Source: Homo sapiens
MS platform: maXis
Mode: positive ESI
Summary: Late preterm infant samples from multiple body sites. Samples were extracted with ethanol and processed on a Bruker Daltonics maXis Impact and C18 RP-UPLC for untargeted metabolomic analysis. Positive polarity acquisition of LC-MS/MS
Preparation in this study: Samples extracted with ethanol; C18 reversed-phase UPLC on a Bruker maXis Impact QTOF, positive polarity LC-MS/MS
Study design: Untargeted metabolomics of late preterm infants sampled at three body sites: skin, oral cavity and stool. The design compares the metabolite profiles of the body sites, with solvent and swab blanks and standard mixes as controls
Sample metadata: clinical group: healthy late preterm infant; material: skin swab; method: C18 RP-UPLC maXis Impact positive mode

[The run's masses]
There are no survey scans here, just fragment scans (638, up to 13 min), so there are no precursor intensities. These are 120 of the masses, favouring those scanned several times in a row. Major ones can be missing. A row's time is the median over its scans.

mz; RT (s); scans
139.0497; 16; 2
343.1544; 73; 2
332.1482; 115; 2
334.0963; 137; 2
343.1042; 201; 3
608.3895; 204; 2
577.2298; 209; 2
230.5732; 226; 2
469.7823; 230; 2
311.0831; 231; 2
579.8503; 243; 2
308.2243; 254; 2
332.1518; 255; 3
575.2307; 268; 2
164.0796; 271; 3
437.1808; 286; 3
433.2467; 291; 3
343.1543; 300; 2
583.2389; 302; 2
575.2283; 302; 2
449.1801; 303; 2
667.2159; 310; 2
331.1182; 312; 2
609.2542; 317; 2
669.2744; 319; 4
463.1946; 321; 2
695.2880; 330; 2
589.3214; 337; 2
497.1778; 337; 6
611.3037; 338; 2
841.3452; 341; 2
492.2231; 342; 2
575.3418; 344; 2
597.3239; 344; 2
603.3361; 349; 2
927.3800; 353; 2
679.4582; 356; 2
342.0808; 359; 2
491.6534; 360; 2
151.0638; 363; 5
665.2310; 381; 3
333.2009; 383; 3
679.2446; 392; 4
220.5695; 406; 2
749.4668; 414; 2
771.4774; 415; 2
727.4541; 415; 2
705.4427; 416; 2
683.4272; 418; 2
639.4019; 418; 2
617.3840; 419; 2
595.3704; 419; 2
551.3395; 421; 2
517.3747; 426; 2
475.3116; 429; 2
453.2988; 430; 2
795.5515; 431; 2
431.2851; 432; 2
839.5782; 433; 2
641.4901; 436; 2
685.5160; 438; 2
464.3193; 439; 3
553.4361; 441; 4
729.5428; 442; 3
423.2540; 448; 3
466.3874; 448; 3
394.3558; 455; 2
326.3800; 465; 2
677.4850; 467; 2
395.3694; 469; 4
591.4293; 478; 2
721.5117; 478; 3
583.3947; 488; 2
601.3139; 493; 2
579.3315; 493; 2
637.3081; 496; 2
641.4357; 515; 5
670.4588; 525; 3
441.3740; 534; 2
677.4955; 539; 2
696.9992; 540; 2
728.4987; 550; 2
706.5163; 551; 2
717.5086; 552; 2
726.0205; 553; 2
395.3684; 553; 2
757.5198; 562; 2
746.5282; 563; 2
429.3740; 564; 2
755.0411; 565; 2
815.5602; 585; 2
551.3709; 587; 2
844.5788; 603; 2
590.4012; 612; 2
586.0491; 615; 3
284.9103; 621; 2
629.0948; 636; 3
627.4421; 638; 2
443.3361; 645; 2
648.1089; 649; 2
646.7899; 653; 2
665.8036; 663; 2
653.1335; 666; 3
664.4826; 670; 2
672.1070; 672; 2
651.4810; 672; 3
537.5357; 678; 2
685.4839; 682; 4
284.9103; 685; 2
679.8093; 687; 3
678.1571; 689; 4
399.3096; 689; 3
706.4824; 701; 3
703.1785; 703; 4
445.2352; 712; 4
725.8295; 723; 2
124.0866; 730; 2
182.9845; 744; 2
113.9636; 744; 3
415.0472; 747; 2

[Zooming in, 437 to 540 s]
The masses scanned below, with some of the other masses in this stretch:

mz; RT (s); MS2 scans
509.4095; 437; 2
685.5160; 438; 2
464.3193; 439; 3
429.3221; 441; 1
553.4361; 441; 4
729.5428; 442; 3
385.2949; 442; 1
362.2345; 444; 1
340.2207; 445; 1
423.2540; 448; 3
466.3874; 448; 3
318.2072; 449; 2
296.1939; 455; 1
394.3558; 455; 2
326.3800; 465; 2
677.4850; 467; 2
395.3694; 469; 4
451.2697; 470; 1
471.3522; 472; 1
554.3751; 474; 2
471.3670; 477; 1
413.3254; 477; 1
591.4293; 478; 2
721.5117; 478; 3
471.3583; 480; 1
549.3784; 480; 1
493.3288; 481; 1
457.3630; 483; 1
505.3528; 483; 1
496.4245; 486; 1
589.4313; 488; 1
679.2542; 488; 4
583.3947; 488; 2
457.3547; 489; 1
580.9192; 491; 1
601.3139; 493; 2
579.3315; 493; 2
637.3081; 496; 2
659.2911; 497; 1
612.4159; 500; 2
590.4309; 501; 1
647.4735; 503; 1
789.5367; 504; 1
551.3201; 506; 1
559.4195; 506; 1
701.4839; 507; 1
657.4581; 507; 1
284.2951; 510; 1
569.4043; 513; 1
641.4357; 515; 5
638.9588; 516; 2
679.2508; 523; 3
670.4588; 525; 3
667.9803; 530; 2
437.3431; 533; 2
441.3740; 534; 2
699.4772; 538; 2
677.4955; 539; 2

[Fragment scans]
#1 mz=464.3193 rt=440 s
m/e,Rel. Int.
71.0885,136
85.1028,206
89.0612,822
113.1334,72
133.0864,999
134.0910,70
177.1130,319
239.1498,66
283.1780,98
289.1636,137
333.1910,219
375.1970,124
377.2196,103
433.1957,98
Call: Low-mass fragments fit 113.1334 C8H17+, 89.0612 C4H9O2+, 85.1028 C6H13+. No confident formula. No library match.

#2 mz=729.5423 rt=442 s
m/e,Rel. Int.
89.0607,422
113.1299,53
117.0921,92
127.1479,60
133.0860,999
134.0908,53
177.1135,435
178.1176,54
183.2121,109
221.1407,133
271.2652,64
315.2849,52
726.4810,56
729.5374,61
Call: Ion formula probably C37H77O13+. Another ion of the same compound would help confirm this. (p = 0.76).
Peak formulas, by exact mass:
89.0607 C4H9O2+
117.0921 C6H13O2+
127.1479 C9H19+
133.0860 C6H13O3+
177.1135 C8H17O4+
183.2121 C13H27+
221.1407 C10H21O5+
271.2652 C17H35O2+
729.5374 C37H77O13+ (precursor)

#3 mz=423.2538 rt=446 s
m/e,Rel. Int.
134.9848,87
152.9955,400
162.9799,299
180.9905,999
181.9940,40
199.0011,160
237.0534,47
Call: [M+H]+ of C20H39O7P; best candidate, uncertain: dibutyl 2-dibutoxyphosphorylbutanedioate, CCCCOC(=O)CC(C(=O)OCCCC)P(=O)(OCCCC)OCCCC. A better scan would help confirm this. (p = 0.54).
Ranked candidates for C20H39O7P [M+H]+:
dibutyl 2-dibutoxyphosphorylbutanedioate, CCCCOC(=O)CC(C(=O)OCCCC)P(=O)(OCCCC)OCCCC (54%)
other (46%)
Peak formulas, by exact mass:
134.9848 C3H4O4P+
152.9955 C3H6O5P+
162.9799 C4H4O5P+
180.9905 C4H6O6P+
237.0534 C8H14O6P+

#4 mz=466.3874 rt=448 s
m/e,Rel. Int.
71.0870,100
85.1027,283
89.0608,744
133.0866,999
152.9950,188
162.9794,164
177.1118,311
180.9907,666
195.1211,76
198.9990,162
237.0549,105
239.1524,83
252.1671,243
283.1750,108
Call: Low-mass fragments fit 89.0608 C4H9O2+, 85.1027 C6H13+, 71.0870 C5H11+. No confident formula. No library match.

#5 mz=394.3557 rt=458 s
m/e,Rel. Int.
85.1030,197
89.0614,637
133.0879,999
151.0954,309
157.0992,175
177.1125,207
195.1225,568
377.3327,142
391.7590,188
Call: [M+NH4]+ of C21H44O5; a weak lead is 2-[2-[2-(2-tridecoxyethoxy)ethoxy]ethoxy]ethanol, CCCCCCCCCCCCCOCCOCCOCCOCCO or something close to it. A better scan would help confirm this. (p = 0.58).
Peak formulas, by exact mass:
85.1030 C6H13+
151.0954 C6H15O4+
195.1225 C8H19O5+

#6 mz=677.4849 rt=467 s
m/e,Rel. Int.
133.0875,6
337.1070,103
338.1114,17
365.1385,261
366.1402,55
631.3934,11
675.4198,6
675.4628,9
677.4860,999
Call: Ion formula probably C34H70NaO11+. Another ion of the same compound would help confirm this.

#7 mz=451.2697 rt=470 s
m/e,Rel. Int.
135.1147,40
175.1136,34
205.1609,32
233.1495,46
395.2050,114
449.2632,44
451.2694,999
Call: Ion formula probably C23H40NaO7+. Another ion of the same compound would help confirm this. (p = 0.54).
Peak formulas, by exact mass:
175.1136 C12H15O+
205.1609 C14H21O+
233.1495 C13H22NaO2+
395.2050 C19H32NaO7+

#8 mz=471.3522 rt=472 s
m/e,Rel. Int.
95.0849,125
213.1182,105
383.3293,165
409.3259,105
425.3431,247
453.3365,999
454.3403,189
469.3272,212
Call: Likely formula C30H46O4 ([M+H]+, ion C30H47O4+). (p = 0.81).
Ranked candidates for C30H46O4 [M+H]+:
CC1(C)CCC2(C)CCC3(C)C(=CC4OC(=O)CC5(C)C(C(C)(C)C(=O)O)CCC3(C)C45)C2C1 (9%)
enoxolone, CC1(C(=O)O)CCC2(C)CCC3(C)C(=CC(=O)C4C5(C)CCC(O)C(C)(C)C5CCC43C)C2C1 (4%)
other (87%)
Peak formulas, by exact mass:
95.0849 C7H11+
383.3293 C27H43O+
425.3431 C29H45O2+
453.3365 C30H45O3+

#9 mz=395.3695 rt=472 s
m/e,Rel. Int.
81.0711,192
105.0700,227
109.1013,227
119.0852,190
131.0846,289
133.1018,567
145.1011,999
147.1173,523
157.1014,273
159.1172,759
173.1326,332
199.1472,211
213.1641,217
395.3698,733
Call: Ion formula probably C29H47+. (p = 0.88).
Ranked candidates:
Ikshusterol, CCC(CCC(C)C1CCC2C3C(O)C=C4CC(O)CCC4(C)C3CCC12C)C(C)C as [M+H-2H2O]+ (19%)
Stigmast-4-ene-3,6-diol, CCC(CCC(C)C1CCC2C3CC(O)C4=CC(O)CCC4(C)C3CCC12C)C(C)C as [M+H-2H2O]+ (4%)
CCC(CCC(C)C1CCC2C3C=CC4=CC=CCC4(C)C3CCC12C)C(C)C as [M+H]+ (4%)
other (73%)
Peak formulas, by exact mass:
81.0711 C6H9+
105.0700 C8H9+
109.1013 C8H13+
119.0852 C9H11+
131.0846 C10H11+
133.1018 C10H13+
145.1011 C11H13+
147.1173 C11H15+
157.1014 C12H13+
159.1172 C12H15+
173.1326 C13H17+
199.1472 C15H19+
213.1641 C16H21+
395.3698 C29H47+ (precursor)

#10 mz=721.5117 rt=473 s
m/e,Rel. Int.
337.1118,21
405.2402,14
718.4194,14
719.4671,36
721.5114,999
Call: Ion formula probably C36H74NaO12+. Another ion of the same compound would help confirm this.

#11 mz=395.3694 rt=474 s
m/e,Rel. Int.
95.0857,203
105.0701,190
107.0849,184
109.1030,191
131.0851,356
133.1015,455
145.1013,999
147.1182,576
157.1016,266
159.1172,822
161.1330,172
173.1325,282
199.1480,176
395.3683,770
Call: Ion formula probably C29H47+. (p = 0.88).
Ranked candidates:
Ikshusterol, CCC(CCC(C)C1CCC2C3C(O)C=C4CC(O)CCC4(C)C3CCC12C)C(C)C as [M+H-2H2O]+ (19%)
Stigmast-4-ene-3,6-diol, CCC(CCC(C)C1CCC2C3CC(O)C4=CC(O)CCC4(C)C3CCC12C)C(C)C as [M+H-2H2O]+ (4%)
CCC(CCC(C)C1CCC2C3C=CC4=CC=CCC4(C)C3CCC12C)C(C)C as [M+H]+ (4%)
other (73%)
Peak formulas, by exact mass:
95.0857 C7H11+
105.0701 C8H9+
107.0849 C8H11+
109.1030 C8H13+
131.0851 C10H11+
133.1015 C10H13+
145.1013 C11H13+
147.1182 C11H15+
157.1016 C12H13+
159.1172 C12H15+
161.1330 C12H17+
173.1325 C13H17+
199.1480 C15H19+
395.3683 C29H47+ (precursor)

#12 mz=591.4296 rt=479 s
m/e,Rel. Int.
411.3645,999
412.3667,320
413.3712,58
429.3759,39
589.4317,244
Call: Likely formula C35H58O7 ([M+H]+, ion C35H59O7+). A better scan would help confirm this. (p = 0.88).
Ranked candidates for C35H58O7 [M+H]+:
CCC(CCC(C)C1CCC2C3C(=O)C=C4CC(OC5OC(CO)C(O)C(O)C5O)CCC4(C)C3CCC12C)C(C)C (43%)
other (57%)
Peak formulas, by exact mass:
411.3645 C29H47O+

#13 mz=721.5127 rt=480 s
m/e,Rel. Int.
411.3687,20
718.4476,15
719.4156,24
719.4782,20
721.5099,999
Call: Ion formula probably C36H74NaO12+. Another ion of the same compound would help confirm this.

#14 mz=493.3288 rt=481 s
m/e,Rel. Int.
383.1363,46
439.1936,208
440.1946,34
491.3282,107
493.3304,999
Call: Ion formula C30H46NaO4+; adduct and structure open. Another ion of the same compound would help confirm this.

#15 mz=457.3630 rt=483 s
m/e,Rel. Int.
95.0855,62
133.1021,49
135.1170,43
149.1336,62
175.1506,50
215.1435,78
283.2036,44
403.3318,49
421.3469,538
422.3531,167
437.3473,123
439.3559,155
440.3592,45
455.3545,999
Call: Ion formula probably C30H47O3+. The selected precursor is its M+2 isotope peak. (p = 0.68)

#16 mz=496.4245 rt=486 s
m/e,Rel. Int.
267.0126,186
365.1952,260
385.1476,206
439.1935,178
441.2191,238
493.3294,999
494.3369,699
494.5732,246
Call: Ion formula probably C26H58NO7+. A better scan would help confirm this. Some main peaks are unassigned, so the spectrum may be mixed.

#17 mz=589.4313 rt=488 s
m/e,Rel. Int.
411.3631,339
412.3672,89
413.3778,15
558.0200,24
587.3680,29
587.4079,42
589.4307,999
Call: Ion formula probably C30H62NaO9+. Another ion of the same compound would help confirm this. (p = 0.63)

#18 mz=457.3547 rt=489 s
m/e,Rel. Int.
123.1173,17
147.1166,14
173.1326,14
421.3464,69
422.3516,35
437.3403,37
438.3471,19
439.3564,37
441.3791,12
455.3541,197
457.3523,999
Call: Ion formula probably C30H47O3+. The selected precursor is its M+2 isotope peak. (p = 0.64)

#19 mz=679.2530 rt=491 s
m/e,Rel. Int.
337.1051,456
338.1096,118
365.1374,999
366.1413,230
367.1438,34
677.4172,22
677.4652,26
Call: Tentative formulas, best first: C40H39O10+ 0.12. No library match.

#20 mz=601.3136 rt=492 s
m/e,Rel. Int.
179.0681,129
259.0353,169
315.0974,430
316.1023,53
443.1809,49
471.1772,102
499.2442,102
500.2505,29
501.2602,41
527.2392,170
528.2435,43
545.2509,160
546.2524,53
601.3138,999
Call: Likely formula C28H51O10P ([M+Na]+, ion C28H51NaO10P+). A better scan would help confirm this. (p = 0.78).
Peak formulas, by exact mass:
179.0681 C8H12NaO3+
443.1809 C19H33NaO8P+
471.1772 C20H33NaO9P+
527.2392 C24H41NaO9P+
545.2509 C24H43NaO10P+
601.3138 C28H51NaO10P+ (precursor)

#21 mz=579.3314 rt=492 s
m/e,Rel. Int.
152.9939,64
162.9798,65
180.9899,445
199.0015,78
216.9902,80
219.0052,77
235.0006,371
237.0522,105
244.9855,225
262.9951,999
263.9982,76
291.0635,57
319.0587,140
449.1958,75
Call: Appears at about the same time as scan 20, and the two masses fit one molecule, C28H51O10P, as [M+Na]+ there and [M+H]+ here. That would make the ion C28H52O10P+.
Ranked candidates for C28H51O10P [M+H]+:
CCCCOC(=O)CC(C(=O)OCCCC)P(=O)(OCCCC)C(CC(=O)OCCCC)C(=O)OCCCC (in silico) (13%)
other (87%)
Peak formulas, by exact mass:
152.9939 C3H6O5P+
162.9798 C4H4O5P+
180.9899 C4H6O6P+
216.9902 C7H6O6P+
219.0052 C7H8O6P+
237.0522 C8H14O6P+
244.9855 C8H6O7P+
449.1958 C20H34O9P+

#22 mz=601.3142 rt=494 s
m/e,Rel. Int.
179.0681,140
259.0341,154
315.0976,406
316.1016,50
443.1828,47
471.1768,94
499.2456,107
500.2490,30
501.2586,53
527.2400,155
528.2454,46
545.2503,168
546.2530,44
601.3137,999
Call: Likely formula C28H51O10P ([M+Na]+, ion C28H51NaO10P+). A better scan would help confirm this. (p = 0.79).
Peak formulas, by exact mass:
179.0681 C8H12NaO3+
443.1828 C19H33NaO8P+
471.1768 C20H33NaO9P+
527.2400 C24H41NaO9P+
545.2503 C24H43NaO10P+
601.3137 C28H51NaO10P+ (precursor)

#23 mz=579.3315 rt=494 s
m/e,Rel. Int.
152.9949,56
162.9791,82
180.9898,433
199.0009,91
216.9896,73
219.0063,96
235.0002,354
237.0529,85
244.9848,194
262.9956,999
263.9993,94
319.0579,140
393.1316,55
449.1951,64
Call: Appears at about the same time as scan 20, and the two masses fit one molecule, C28H51O10P, as [M+Na]+ there and [M+H]+ here. So this ion is probably C28H52O10P+.
Ranked candidates for C28H51O10P [M+H]+:
CCCCOC(=O)CC(C(=O)OCCCC)P(=O)(OCCCC)C(CC(=O)OCCCC)C(=O)OCCCC (in silico) (13%)
other (87%)
Peak formulas, by exact mass:
152.9949 C3H6O5P+
162.9791 C4H4O5P+
180.9898 C4H6O6P+
216.9896 C7H6O6P+
244.9848 C8H6O7P+
393.1316 C16H26O9P+
449.1951 C20H34O9P+

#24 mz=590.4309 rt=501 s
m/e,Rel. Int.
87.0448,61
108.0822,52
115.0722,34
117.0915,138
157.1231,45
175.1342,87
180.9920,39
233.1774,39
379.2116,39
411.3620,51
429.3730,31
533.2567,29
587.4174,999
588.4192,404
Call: Low-mass fragments fit 108.0822 C7H10N+, 87.0448 C4H7O2+. No confident formula. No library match.

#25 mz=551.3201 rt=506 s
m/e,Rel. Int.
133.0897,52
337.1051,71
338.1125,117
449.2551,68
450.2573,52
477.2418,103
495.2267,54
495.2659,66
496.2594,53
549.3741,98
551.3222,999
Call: Ion formula probably C28H48NaO9+. Another ion of the same compound would help confirm this.

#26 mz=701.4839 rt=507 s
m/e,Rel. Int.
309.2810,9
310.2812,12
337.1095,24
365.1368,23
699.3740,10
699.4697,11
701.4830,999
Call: Ion formula probably C36H70NaO11+. A better scan would help confirm this.

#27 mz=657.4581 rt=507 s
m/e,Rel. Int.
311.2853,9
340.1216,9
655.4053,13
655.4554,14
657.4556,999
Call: Ion formula probably C34H66NaO10+. A better scan would help confirm this.

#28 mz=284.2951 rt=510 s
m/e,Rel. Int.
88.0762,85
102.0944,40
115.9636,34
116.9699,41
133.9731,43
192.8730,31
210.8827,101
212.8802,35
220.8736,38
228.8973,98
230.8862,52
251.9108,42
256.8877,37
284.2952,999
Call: Ion formula probably C18H38NO+.

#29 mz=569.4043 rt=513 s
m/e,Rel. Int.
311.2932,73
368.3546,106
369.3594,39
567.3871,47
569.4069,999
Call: Ion formula C30H58NaO8+; adduct and structure open. Another ion of the same compound would help confirm this.

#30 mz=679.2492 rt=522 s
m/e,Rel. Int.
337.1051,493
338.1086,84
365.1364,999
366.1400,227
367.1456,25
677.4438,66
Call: Tentative formulas, best first: C29H43O18+ 0.10. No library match.

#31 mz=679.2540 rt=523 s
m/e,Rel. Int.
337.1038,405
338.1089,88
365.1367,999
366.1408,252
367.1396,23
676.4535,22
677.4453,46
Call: Tentative formulas, best first: C40H39O10+ 0.14. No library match.

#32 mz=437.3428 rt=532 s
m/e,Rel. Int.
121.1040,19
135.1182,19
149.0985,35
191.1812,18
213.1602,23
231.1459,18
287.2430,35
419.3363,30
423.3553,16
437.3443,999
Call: Ion formula C30H45O2+; adduct and structure open. A better scan would help confirm this.

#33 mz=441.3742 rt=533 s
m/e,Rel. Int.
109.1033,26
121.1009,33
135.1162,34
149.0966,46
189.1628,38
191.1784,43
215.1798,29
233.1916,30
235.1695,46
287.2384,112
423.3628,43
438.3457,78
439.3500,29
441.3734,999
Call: Likely formula C30H48O2 ([M+H]+, ion C30H49O2+). A better scan would help confirm this. (p = 0.71).
Ranked candidates for C30H48O2 [M+H]+:
11-oxo-alpha-amyrin, CC1CCC2(C)CCC3(C)C(=CC(=O)C4C5(C)CCC(O)C(C)(C)C5CCC43C)C2C1C (12%)
11-oxo-beta-amyrin, CC1(C)CCC2(C)CCC3(C)C(=CC(=O)C4C5(C)CCC(O)C(C)(C)C5CCC43C)C2C1 (10%)
other (78%)
Peak formulas, by exact mass:
109.1033 C8H13+
121.1009 C9H13+
135.1162 C10H15+
149.0966 C10H13O+
189.1628 C14H21+
191.1784 C14H23+
215.1798 C16H23+
233.1916 C16H25O+
235.1695 C15H23O2+
287.2384 C20H31O+
423.3628 C30H47O+
441.3734 C30H49O2+ (precursor)

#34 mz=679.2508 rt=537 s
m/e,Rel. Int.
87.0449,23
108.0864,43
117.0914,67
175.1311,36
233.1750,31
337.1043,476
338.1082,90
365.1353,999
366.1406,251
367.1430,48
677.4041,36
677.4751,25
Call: Tentative formulas, best first: C40H39O10+ 0.10. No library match.

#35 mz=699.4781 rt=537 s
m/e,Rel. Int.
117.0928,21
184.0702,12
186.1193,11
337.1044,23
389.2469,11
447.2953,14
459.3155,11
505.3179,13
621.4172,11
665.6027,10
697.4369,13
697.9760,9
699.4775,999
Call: A weak lead: PC 30:4, C38H68NO8P, [M+H]+. The selected precursor is its M+1 isotope peak. (p = 0.59)

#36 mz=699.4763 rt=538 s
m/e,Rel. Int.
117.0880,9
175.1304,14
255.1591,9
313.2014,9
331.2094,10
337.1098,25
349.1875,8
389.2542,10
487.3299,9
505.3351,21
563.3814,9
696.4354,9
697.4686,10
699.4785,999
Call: Ion formula probably C38H69NO8P+. The selected precursor is its M+1 isotope peak.

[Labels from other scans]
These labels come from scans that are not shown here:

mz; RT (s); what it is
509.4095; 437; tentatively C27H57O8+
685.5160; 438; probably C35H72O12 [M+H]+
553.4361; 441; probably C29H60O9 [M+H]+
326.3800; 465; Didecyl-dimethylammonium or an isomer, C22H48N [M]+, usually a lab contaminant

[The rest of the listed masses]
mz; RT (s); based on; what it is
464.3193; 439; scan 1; unknown
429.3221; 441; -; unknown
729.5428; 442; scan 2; tentatively C37H77O13+
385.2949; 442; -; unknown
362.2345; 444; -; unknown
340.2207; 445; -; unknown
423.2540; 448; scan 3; tentatively dibutyl 2-dibutoxyphosphorylbutanedioate, C20H39O7P [M+H]+, usually a lab contaminant
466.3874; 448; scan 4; unknown
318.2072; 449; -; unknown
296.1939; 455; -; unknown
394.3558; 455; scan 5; tentatively 2-[2-[2-(2-tridecoxyethoxy)ethoxy]ethoxy]ethanol or an isomer, C21H44O5 [M+NH4]+, usually a lab contaminant
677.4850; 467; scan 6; tentatively C34H70NaO11+
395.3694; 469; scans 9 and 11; tentatively C29H47+
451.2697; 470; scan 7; tentatively C23H40NaO7+
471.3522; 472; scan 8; probably C30H46O4 [M+H]+
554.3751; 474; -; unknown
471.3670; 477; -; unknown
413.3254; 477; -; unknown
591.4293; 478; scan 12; probably C35H58O7 [M+H]+
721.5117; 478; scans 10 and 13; tentatively C36H74NaO12+
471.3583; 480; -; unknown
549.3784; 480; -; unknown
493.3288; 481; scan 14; probably C30H46NaO4+
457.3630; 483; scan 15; perhaps an isotope peak of C30H47O3+
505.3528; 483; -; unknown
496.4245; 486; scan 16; tentatively C26H58NO7+ (the spectrum may be mixed)
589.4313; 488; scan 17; tentatively C30H62NaO9+
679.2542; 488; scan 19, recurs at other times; unknown (perhaps background, or a peak's tail)
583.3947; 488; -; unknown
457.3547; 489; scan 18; perhaps an isotope peak of C30H47O3+
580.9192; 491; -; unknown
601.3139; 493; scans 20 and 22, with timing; probably [M+Na]+ of the molecule that gives 579.3315 (C28H51O10P)
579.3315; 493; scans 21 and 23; probably C28H51O10P [M+H]+
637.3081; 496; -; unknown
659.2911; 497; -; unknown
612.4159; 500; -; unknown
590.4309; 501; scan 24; unknown
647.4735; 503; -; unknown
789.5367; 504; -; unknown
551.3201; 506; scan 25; tentatively C28H48NaO9+
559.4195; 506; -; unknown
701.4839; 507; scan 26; tentatively C36H70NaO11+
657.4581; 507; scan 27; tentatively C34H66NaO10+
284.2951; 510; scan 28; tentatively C18H38NO+
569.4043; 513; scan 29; probably C30H58NaO8+
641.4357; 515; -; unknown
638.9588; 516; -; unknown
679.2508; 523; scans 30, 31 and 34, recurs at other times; unknown (perhaps background, or a peak's tail)
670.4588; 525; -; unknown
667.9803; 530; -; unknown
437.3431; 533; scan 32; probably C30H45O2+
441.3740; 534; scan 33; probably C30H48O2 [M+H]+
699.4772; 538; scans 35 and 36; perhaps an isotope peak of C38H69NO8P+
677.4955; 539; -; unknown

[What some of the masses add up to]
- At 493 s, 2 masses probably come from one molecule, C28H51O10P: 579.3315 [M+H]+ and 601.3139 [M+Na]+.